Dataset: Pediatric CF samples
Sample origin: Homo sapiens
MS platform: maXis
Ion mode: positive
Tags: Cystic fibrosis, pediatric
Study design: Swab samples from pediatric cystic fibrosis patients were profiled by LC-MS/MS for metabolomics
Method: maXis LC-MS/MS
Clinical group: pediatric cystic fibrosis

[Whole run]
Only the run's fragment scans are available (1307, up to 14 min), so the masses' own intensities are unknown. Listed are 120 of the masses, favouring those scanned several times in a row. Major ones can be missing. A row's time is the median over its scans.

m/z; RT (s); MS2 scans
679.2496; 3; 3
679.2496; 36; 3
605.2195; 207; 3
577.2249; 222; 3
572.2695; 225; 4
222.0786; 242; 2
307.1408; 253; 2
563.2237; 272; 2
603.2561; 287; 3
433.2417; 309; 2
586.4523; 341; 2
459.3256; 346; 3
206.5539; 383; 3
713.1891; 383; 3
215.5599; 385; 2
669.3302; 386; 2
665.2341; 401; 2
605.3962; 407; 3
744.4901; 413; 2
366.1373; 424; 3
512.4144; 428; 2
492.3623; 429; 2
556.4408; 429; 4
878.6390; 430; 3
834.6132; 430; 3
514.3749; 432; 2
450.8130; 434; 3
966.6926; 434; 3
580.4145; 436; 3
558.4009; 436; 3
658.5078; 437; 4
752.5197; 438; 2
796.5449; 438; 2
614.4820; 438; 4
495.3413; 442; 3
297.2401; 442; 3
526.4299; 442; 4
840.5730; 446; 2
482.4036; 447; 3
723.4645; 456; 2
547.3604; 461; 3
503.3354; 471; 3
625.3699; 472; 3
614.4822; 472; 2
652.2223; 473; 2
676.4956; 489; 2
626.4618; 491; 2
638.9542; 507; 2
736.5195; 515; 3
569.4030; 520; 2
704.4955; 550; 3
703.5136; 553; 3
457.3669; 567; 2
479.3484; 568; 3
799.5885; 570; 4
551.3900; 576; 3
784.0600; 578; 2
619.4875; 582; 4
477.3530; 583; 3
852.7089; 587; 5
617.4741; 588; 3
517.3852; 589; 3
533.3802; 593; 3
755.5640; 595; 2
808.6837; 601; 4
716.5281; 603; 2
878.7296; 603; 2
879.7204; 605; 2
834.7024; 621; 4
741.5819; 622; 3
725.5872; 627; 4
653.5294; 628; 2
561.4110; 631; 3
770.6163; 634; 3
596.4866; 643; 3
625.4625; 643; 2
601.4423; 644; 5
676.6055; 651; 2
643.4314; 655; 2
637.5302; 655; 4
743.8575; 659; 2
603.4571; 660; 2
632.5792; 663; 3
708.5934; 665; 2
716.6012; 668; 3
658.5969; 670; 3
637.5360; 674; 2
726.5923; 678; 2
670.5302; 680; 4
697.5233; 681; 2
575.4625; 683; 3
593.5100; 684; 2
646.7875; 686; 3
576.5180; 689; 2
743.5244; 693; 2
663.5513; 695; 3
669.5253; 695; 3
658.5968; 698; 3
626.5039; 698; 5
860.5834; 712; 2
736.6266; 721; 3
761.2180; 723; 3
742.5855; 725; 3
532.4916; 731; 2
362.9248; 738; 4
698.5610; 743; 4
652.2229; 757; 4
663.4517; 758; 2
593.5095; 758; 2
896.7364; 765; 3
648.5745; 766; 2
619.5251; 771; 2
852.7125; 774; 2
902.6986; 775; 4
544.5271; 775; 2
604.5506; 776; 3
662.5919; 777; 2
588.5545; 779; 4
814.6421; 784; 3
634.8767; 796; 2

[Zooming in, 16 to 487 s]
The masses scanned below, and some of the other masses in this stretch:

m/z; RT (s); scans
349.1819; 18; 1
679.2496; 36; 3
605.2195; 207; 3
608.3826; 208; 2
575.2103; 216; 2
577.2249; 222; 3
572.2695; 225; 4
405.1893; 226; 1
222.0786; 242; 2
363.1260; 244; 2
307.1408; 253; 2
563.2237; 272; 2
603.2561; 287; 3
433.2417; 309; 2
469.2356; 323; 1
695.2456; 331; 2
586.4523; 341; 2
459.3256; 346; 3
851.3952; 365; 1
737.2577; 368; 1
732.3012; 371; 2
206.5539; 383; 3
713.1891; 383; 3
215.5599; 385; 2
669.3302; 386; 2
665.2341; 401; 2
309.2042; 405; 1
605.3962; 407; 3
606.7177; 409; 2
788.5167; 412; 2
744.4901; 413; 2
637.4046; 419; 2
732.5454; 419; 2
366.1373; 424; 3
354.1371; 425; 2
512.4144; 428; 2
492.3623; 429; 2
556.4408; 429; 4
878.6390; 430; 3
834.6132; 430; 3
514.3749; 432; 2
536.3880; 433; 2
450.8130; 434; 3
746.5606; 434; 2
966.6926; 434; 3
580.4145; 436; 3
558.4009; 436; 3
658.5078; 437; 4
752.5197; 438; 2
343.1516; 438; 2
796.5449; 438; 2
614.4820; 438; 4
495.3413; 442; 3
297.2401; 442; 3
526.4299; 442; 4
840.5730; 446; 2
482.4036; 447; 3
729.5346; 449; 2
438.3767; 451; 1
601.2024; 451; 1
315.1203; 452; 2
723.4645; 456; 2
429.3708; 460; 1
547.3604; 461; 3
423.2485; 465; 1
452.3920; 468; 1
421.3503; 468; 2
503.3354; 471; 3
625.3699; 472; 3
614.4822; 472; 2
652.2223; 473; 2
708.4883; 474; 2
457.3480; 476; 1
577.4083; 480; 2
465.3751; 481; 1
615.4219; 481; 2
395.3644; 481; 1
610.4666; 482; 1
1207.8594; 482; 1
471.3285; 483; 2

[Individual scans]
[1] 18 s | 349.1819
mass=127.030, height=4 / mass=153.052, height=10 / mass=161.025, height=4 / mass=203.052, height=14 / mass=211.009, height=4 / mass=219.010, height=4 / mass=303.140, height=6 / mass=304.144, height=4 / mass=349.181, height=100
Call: Best ion formula, uncertain: C14H30NaO8+. Confidence 0.58.
Assigned peaks:
  349.181 precursor
  303.140 C12H24NaO7+ (loss of C2H6O)
  203.052 C6H12NaO6+ (loss of C8H18O2)

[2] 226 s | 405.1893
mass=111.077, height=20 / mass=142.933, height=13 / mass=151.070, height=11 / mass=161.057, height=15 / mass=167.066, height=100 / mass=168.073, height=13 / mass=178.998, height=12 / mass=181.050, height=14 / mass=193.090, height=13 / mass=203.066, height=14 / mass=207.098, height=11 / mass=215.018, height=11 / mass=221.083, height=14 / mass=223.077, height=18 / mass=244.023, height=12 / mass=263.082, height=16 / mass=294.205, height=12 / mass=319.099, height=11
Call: Best ion formula, uncertain: C22H29O7+. Another ion of the same compound would help confirm this. Some main peaks are unassigned, so the spectrum may be mixed.

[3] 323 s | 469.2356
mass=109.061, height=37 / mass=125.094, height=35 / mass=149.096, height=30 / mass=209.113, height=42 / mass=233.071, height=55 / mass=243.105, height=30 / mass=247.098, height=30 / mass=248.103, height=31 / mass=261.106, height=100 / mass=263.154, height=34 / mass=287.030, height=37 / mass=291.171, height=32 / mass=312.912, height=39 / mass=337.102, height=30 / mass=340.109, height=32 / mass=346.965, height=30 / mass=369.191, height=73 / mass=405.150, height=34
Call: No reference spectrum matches. Formula: undetermined. Small ions: 149.096 C10H13O+.

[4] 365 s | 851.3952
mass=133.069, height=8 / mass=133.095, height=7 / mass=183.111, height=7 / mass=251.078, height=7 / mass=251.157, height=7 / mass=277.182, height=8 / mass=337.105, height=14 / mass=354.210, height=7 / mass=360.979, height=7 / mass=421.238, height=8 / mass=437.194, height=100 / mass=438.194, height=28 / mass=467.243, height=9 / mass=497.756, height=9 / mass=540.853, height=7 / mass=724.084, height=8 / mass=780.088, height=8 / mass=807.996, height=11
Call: Best ion formula, uncertain: C48H60NaO12+. Another ion of the same compound would help confirm this. Confidence 0.72.

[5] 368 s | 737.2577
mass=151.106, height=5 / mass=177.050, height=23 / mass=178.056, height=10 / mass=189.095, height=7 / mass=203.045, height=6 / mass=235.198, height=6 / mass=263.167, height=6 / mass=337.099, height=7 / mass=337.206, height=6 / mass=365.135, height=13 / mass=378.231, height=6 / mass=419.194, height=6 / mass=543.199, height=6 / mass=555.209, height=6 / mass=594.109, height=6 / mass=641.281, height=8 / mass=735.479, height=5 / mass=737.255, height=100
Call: Ion formula C40H42NaO12+; adduct and structure open. Another ion of the same compound would help confirm this.

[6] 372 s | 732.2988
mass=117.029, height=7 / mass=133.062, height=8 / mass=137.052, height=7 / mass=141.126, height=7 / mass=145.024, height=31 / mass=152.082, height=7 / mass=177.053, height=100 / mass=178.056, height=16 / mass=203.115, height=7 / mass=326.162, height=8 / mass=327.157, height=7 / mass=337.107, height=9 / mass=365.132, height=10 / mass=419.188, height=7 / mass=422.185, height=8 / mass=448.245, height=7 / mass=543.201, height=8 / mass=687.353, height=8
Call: Best ion formula, uncertain: C40H46NO12+. Another ion of the same compound would help confirm this. Some main peaks are unassigned, so the spectrum may be mixed.

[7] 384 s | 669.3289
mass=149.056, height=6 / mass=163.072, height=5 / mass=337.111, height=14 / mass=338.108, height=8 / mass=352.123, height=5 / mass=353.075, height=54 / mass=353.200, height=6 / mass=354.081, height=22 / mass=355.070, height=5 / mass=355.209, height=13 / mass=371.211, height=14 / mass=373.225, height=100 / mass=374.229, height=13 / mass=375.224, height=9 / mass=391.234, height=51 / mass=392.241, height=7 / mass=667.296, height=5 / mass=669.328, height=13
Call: Formula only (level 4): C36H41FN8O4, [M+H]+.
Assigned peaks:
  669.328 precursor
  355.209 C15H27N6O4+
  352.123 C23H15FN3+
  338.108 C22H13FN3+
  163.072 C6H7N6+

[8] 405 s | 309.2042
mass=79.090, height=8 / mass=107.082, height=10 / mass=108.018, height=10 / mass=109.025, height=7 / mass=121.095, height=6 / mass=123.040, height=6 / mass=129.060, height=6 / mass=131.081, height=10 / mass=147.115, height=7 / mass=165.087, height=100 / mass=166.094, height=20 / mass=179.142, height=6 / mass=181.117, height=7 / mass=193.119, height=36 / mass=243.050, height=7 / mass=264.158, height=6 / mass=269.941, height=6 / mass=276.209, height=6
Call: Best ion formula, uncertain: C18H29O4+. This scan alone may not settle the call. Some main peaks are unassigned, so the spectrum may be mixed.

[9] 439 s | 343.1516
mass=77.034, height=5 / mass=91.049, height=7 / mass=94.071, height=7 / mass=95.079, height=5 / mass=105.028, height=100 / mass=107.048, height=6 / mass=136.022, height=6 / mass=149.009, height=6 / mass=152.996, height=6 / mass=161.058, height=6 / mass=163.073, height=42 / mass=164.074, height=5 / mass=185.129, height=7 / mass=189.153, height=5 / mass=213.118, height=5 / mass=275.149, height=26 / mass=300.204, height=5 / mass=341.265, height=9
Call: Ion formula C20H23O5+; adduct and structure open. This scan alone may not settle the call. Some main peaks are unassigned, so the spectrum may be mixed.

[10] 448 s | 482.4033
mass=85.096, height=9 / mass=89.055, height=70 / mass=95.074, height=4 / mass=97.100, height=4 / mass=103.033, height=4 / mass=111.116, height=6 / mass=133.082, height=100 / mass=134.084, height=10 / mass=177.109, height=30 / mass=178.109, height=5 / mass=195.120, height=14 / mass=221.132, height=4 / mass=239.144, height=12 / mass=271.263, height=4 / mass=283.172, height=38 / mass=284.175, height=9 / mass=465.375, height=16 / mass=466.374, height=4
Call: Ion formula C25H56NO7+; adduct and structure open. This scan alone may not settle the call. Some main peaks are unassigned, so the spectrum may be mixed.

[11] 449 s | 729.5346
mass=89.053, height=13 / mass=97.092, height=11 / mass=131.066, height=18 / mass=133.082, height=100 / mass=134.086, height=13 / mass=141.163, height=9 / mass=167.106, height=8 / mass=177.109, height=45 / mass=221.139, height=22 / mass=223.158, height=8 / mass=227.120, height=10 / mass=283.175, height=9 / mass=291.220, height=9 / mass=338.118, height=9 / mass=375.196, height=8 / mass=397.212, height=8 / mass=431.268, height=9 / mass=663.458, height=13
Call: Best ion formula, uncertain: C37H77O13+. This scan alone may not settle the call. Some main peaks are unassigned, so the spectrum may be mixed.

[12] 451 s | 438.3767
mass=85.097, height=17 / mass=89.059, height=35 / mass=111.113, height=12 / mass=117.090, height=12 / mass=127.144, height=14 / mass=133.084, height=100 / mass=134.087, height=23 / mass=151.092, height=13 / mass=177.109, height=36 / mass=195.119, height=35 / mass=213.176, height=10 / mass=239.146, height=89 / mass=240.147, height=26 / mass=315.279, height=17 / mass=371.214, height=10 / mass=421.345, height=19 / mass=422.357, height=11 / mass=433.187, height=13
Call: Best ion formula, uncertain: C23H52NO6+. This scan alone may not settle the call. Some main peaks are unassigned, so the spectrum may be mixed.

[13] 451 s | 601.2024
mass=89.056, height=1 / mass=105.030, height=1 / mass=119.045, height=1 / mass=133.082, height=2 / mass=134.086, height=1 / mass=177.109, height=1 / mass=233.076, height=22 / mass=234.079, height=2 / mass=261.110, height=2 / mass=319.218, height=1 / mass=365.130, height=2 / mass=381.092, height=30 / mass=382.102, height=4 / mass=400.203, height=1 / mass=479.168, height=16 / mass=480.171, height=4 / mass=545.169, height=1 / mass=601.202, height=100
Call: Best ion formula, uncertain: C32H34NaO10+. This scan alone may not settle the call. Confidence 0.81.
Assigned peaks:
  601.202 precursor
  381.092 C19H18NaO7+
  365.130 C29H17+
  105.030 C5H6NaO+

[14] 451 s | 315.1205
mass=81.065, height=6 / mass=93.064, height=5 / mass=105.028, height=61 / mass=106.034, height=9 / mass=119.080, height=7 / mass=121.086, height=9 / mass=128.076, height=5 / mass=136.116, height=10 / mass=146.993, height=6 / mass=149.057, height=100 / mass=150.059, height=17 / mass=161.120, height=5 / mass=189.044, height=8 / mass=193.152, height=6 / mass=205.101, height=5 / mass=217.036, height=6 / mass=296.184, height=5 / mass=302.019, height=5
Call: Ion formula C18H19O5+; adduct and structure open. This scan alone may not settle the call. Some main peaks are unassigned, so the spectrum may be mixed.

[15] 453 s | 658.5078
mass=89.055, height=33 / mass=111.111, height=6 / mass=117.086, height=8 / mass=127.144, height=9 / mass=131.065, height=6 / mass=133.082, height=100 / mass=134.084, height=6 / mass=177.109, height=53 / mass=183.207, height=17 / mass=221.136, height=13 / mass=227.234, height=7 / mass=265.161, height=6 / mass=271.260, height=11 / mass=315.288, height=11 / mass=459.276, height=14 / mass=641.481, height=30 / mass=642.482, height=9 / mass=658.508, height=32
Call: Ion formula C33H72NO11+; adduct and structure open. This scan alone may not settle the call. Some main peaks are unassigned, so the spectrum may be mixed.

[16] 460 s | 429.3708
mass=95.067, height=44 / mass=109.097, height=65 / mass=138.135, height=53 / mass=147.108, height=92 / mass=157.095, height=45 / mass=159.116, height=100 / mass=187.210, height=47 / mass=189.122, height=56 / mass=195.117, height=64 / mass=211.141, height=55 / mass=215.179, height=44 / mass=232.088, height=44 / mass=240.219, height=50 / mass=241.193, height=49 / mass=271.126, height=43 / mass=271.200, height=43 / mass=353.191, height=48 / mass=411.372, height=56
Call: Best ion formula, uncertain: C29H49O2+.

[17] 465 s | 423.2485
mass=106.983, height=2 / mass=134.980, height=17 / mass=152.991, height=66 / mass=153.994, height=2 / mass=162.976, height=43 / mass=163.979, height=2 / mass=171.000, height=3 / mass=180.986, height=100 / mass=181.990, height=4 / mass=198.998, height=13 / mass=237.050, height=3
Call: Best ion formula, uncertain: C20H40O7P+. Another ion of the same compound would help confirm this. Some main peaks are unassigned, so the spectrum may be mixed.

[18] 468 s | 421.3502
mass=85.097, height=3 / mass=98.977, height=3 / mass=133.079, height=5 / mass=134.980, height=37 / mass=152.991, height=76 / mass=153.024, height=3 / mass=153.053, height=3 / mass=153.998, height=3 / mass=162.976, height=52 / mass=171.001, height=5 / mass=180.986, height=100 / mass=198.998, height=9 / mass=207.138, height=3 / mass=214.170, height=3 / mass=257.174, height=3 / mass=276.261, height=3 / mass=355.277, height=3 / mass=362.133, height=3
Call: Best ion formula, uncertain: C23H49O6+. Another ion of the same compound would help confirm this. Some main peaks are unassigned, so the spectrum may be mixed.

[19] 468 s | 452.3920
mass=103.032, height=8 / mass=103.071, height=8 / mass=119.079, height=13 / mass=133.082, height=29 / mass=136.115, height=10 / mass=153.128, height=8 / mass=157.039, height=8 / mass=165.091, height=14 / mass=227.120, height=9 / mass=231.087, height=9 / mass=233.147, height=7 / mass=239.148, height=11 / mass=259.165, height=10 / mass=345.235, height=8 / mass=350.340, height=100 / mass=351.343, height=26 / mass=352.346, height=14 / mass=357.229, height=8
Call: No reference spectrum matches. Formula: undetermined.

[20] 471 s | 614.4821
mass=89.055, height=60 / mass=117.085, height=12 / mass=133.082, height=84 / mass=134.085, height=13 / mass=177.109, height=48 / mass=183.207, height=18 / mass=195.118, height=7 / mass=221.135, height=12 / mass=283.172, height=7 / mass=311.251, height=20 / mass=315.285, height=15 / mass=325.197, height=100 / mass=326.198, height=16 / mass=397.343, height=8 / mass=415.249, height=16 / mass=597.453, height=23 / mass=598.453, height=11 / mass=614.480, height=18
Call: Best ion formula, uncertain: C31H68NO10+. This scan alone may not settle the call. Some main peaks are unassigned, so the spectrum may be mixed.

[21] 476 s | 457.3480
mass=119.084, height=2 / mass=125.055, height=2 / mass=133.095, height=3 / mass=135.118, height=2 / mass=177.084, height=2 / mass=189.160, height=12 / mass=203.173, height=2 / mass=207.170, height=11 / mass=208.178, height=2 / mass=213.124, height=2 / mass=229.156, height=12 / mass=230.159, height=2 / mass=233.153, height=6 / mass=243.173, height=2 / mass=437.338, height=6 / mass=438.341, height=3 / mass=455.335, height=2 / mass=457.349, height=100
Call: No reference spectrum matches. Formula: undetermined.

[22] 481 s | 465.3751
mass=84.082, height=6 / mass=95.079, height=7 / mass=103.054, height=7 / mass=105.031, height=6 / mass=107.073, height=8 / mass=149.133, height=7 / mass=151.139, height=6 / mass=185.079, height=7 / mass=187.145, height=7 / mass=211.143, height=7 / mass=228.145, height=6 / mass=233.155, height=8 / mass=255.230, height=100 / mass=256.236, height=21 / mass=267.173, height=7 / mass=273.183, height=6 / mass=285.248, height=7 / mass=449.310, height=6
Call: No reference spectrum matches. Formula: undetermined. Small ions: 149.133 C11H17+, 103.054 C8H7+.

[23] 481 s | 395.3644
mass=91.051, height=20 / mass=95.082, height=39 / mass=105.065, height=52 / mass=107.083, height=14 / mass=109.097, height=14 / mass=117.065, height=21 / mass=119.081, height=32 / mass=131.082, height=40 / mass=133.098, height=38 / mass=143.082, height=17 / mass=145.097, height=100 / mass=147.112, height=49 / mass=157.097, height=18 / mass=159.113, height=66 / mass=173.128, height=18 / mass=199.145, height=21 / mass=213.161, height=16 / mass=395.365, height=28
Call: Best ion formula, uncertain: C29H47+. This scan alone may not settle the call. Some main peaks are unassigned, so the spectrum may be mixed.

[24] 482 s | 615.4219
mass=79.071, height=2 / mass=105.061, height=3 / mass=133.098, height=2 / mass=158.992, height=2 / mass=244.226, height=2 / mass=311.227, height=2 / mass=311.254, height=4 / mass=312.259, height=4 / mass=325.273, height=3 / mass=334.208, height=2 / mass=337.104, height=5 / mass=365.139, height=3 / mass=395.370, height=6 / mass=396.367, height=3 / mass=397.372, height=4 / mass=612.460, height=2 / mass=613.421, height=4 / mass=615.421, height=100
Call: Best ion formula, uncertain: C35H60NaO7+. This scan alone may not settle the call.

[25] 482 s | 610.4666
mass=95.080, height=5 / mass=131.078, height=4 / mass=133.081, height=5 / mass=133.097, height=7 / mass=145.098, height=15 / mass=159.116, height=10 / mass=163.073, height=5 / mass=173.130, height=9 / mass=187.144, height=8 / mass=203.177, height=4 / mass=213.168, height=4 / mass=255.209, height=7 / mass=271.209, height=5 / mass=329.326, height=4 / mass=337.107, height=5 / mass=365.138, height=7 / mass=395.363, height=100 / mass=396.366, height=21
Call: Ion C35H64NO7+, likely [M+NH4]+ of C35H60O7; structure open.

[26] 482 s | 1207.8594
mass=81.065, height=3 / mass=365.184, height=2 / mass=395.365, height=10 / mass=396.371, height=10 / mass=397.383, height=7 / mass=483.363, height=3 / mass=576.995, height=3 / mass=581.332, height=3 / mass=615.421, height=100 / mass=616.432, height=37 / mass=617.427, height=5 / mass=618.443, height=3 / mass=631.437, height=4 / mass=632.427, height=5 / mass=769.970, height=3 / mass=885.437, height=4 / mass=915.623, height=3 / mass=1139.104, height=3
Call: Elutes with scan 25, and together they fit one molecule, C35H60O7, as [M+NH4]+ there and [2M+Na]+ here. The ion is then C70H120NaO14+.

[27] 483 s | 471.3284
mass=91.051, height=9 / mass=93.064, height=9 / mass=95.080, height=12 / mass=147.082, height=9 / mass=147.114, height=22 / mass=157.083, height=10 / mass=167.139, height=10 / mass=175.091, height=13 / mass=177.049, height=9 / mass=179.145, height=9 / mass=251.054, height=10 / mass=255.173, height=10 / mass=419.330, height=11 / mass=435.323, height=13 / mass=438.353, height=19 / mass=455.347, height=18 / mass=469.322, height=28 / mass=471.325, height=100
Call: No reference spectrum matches. Formula: undetermined.

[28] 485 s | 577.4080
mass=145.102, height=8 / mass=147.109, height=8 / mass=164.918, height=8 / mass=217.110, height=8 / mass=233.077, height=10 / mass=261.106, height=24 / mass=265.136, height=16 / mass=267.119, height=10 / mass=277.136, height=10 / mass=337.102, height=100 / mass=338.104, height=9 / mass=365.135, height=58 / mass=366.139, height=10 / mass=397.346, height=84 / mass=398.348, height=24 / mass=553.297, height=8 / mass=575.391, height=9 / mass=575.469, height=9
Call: Best ion formula, uncertain: C34H57O7+. Some main peaks are unassigned, so the spectrum may be mixed.

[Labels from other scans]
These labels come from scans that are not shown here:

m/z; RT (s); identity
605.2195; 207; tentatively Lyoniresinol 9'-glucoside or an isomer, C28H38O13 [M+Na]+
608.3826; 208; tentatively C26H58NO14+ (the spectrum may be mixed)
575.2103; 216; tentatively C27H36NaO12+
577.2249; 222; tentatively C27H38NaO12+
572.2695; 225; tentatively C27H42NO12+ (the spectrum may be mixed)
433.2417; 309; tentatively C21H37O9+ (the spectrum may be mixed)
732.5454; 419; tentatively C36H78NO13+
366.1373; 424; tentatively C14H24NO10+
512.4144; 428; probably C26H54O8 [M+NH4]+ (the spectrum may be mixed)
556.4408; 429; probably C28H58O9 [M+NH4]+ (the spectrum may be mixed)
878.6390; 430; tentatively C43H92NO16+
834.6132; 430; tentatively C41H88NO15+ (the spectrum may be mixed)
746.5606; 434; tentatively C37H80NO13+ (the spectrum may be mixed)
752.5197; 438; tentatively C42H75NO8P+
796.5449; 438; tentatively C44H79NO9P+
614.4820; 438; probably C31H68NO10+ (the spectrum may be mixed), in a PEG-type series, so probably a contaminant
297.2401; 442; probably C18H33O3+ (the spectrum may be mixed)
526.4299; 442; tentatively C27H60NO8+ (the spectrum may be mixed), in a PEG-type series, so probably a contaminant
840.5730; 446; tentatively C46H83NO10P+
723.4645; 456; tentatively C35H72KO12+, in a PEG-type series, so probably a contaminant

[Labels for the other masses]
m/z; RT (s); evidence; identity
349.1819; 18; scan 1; tentatively C14H30NaO8+
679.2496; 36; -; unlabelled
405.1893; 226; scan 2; tentatively C22H29O7+ (the spectrum may be mixed)
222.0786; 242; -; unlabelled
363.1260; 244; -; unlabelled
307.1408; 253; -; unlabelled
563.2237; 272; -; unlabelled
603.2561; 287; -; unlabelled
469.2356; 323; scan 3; unlabelled
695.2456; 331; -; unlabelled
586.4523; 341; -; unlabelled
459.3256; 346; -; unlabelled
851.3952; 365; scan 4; tentatively C48H60NaO12+
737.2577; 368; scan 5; probably C40H42NaO12+
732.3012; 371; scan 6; tentatively C40H46NO12+ (the spectrum may be mixed)
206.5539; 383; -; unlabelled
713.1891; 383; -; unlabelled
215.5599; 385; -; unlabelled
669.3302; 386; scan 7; probably C36H41FN8O4 [M+H]+
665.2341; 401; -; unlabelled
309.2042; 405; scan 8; tentatively C18H29O4+ (the spectrum may be mixed)
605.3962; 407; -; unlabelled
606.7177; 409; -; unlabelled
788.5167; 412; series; likely an ethoxylated polymer, one of a series 44.026 Da apart in neutral mass
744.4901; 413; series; likely an ethoxylated polymer, one of a series 44.026 Da apart in neutral mass
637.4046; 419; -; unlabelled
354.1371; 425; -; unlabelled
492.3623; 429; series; likely an ethoxylated polymer, one of a series 44.026 Da apart in neutral mass
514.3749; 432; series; likely an ethoxylated polymer, one of a series 44.026 Da apart in neutral mass
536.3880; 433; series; likely an ethoxylated polymer, one of a series 44.026 Da apart in neutral mass
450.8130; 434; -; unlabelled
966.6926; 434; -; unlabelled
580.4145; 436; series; likely an ethoxylated polymer, one of a series 44.026 Da apart in neutral mass
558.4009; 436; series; likely an ethoxylated polymer, one of a series 44.026 Da apart in neutral mass
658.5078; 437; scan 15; probably C33H72NO11+ (the spectrum may be mixed), in a PEG-type series, so probably a contaminant
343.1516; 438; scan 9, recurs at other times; probably C20H23O5+ (the spectrum may be mixed) (perhaps background, or a peak's tail)
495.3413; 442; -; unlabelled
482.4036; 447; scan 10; probably C25H56NO7+ (the spectrum may be mixed), in a PEG-type series, so probably a contaminant
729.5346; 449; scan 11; tentatively C37H77O13+ (the spectrum may be mixed)
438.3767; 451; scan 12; tentatively C23H52NO6+ (the spectrum may be mixed), in a PEG-type series, so probably a contaminant
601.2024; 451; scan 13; tentatively C32H34NaO10+
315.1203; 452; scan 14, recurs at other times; probably C18H19O5+ (the spectrum may be mixed) (perhaps background, or a peak's tail)
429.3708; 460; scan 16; tentatively C29H49O2+
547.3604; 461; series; likely an ethoxylated polymer, one of a series 44.026 Da apart in neutral mass
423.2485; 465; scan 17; tentatively C20H40O7P+ (the spectrum may be mixed)
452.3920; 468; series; likely an ethoxylated polymer, one of a series 44.026 Da apart in neutral mass
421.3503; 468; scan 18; tentatively C23H49O6+ (the spectrum may be mixed)
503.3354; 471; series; likely an ethoxylated polymer, one of a series 44.026 Da apart in neutral mass
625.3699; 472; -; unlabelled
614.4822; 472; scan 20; tentatively C31H68NO10+ (the spectrum may be mixed)
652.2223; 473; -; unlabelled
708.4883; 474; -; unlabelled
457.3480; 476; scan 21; unlabelled
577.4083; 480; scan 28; tentatively C34H57O7+ (the spectrum may be mixed)
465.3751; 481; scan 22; unlabelled
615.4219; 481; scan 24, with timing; probably [M+Na]+ of the molecule that gives 610.4666 (C35H60O7)
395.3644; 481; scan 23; tentatively C29H47+ (the spectrum may be mixed)
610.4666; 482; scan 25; probably C35H60O7 [M+NH4]+
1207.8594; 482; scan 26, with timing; probably [2M+Na]+ of the molecule that gives 610.4666 (C35H60O7)
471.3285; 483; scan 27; unlabelled

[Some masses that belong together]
- At 482 s, 3 masses probably come from one molecule, C35H60O7: 610.4666 [M+NH4]+, 615.4219 [M+Na]+ and 1207.8594 [2M+Na]+.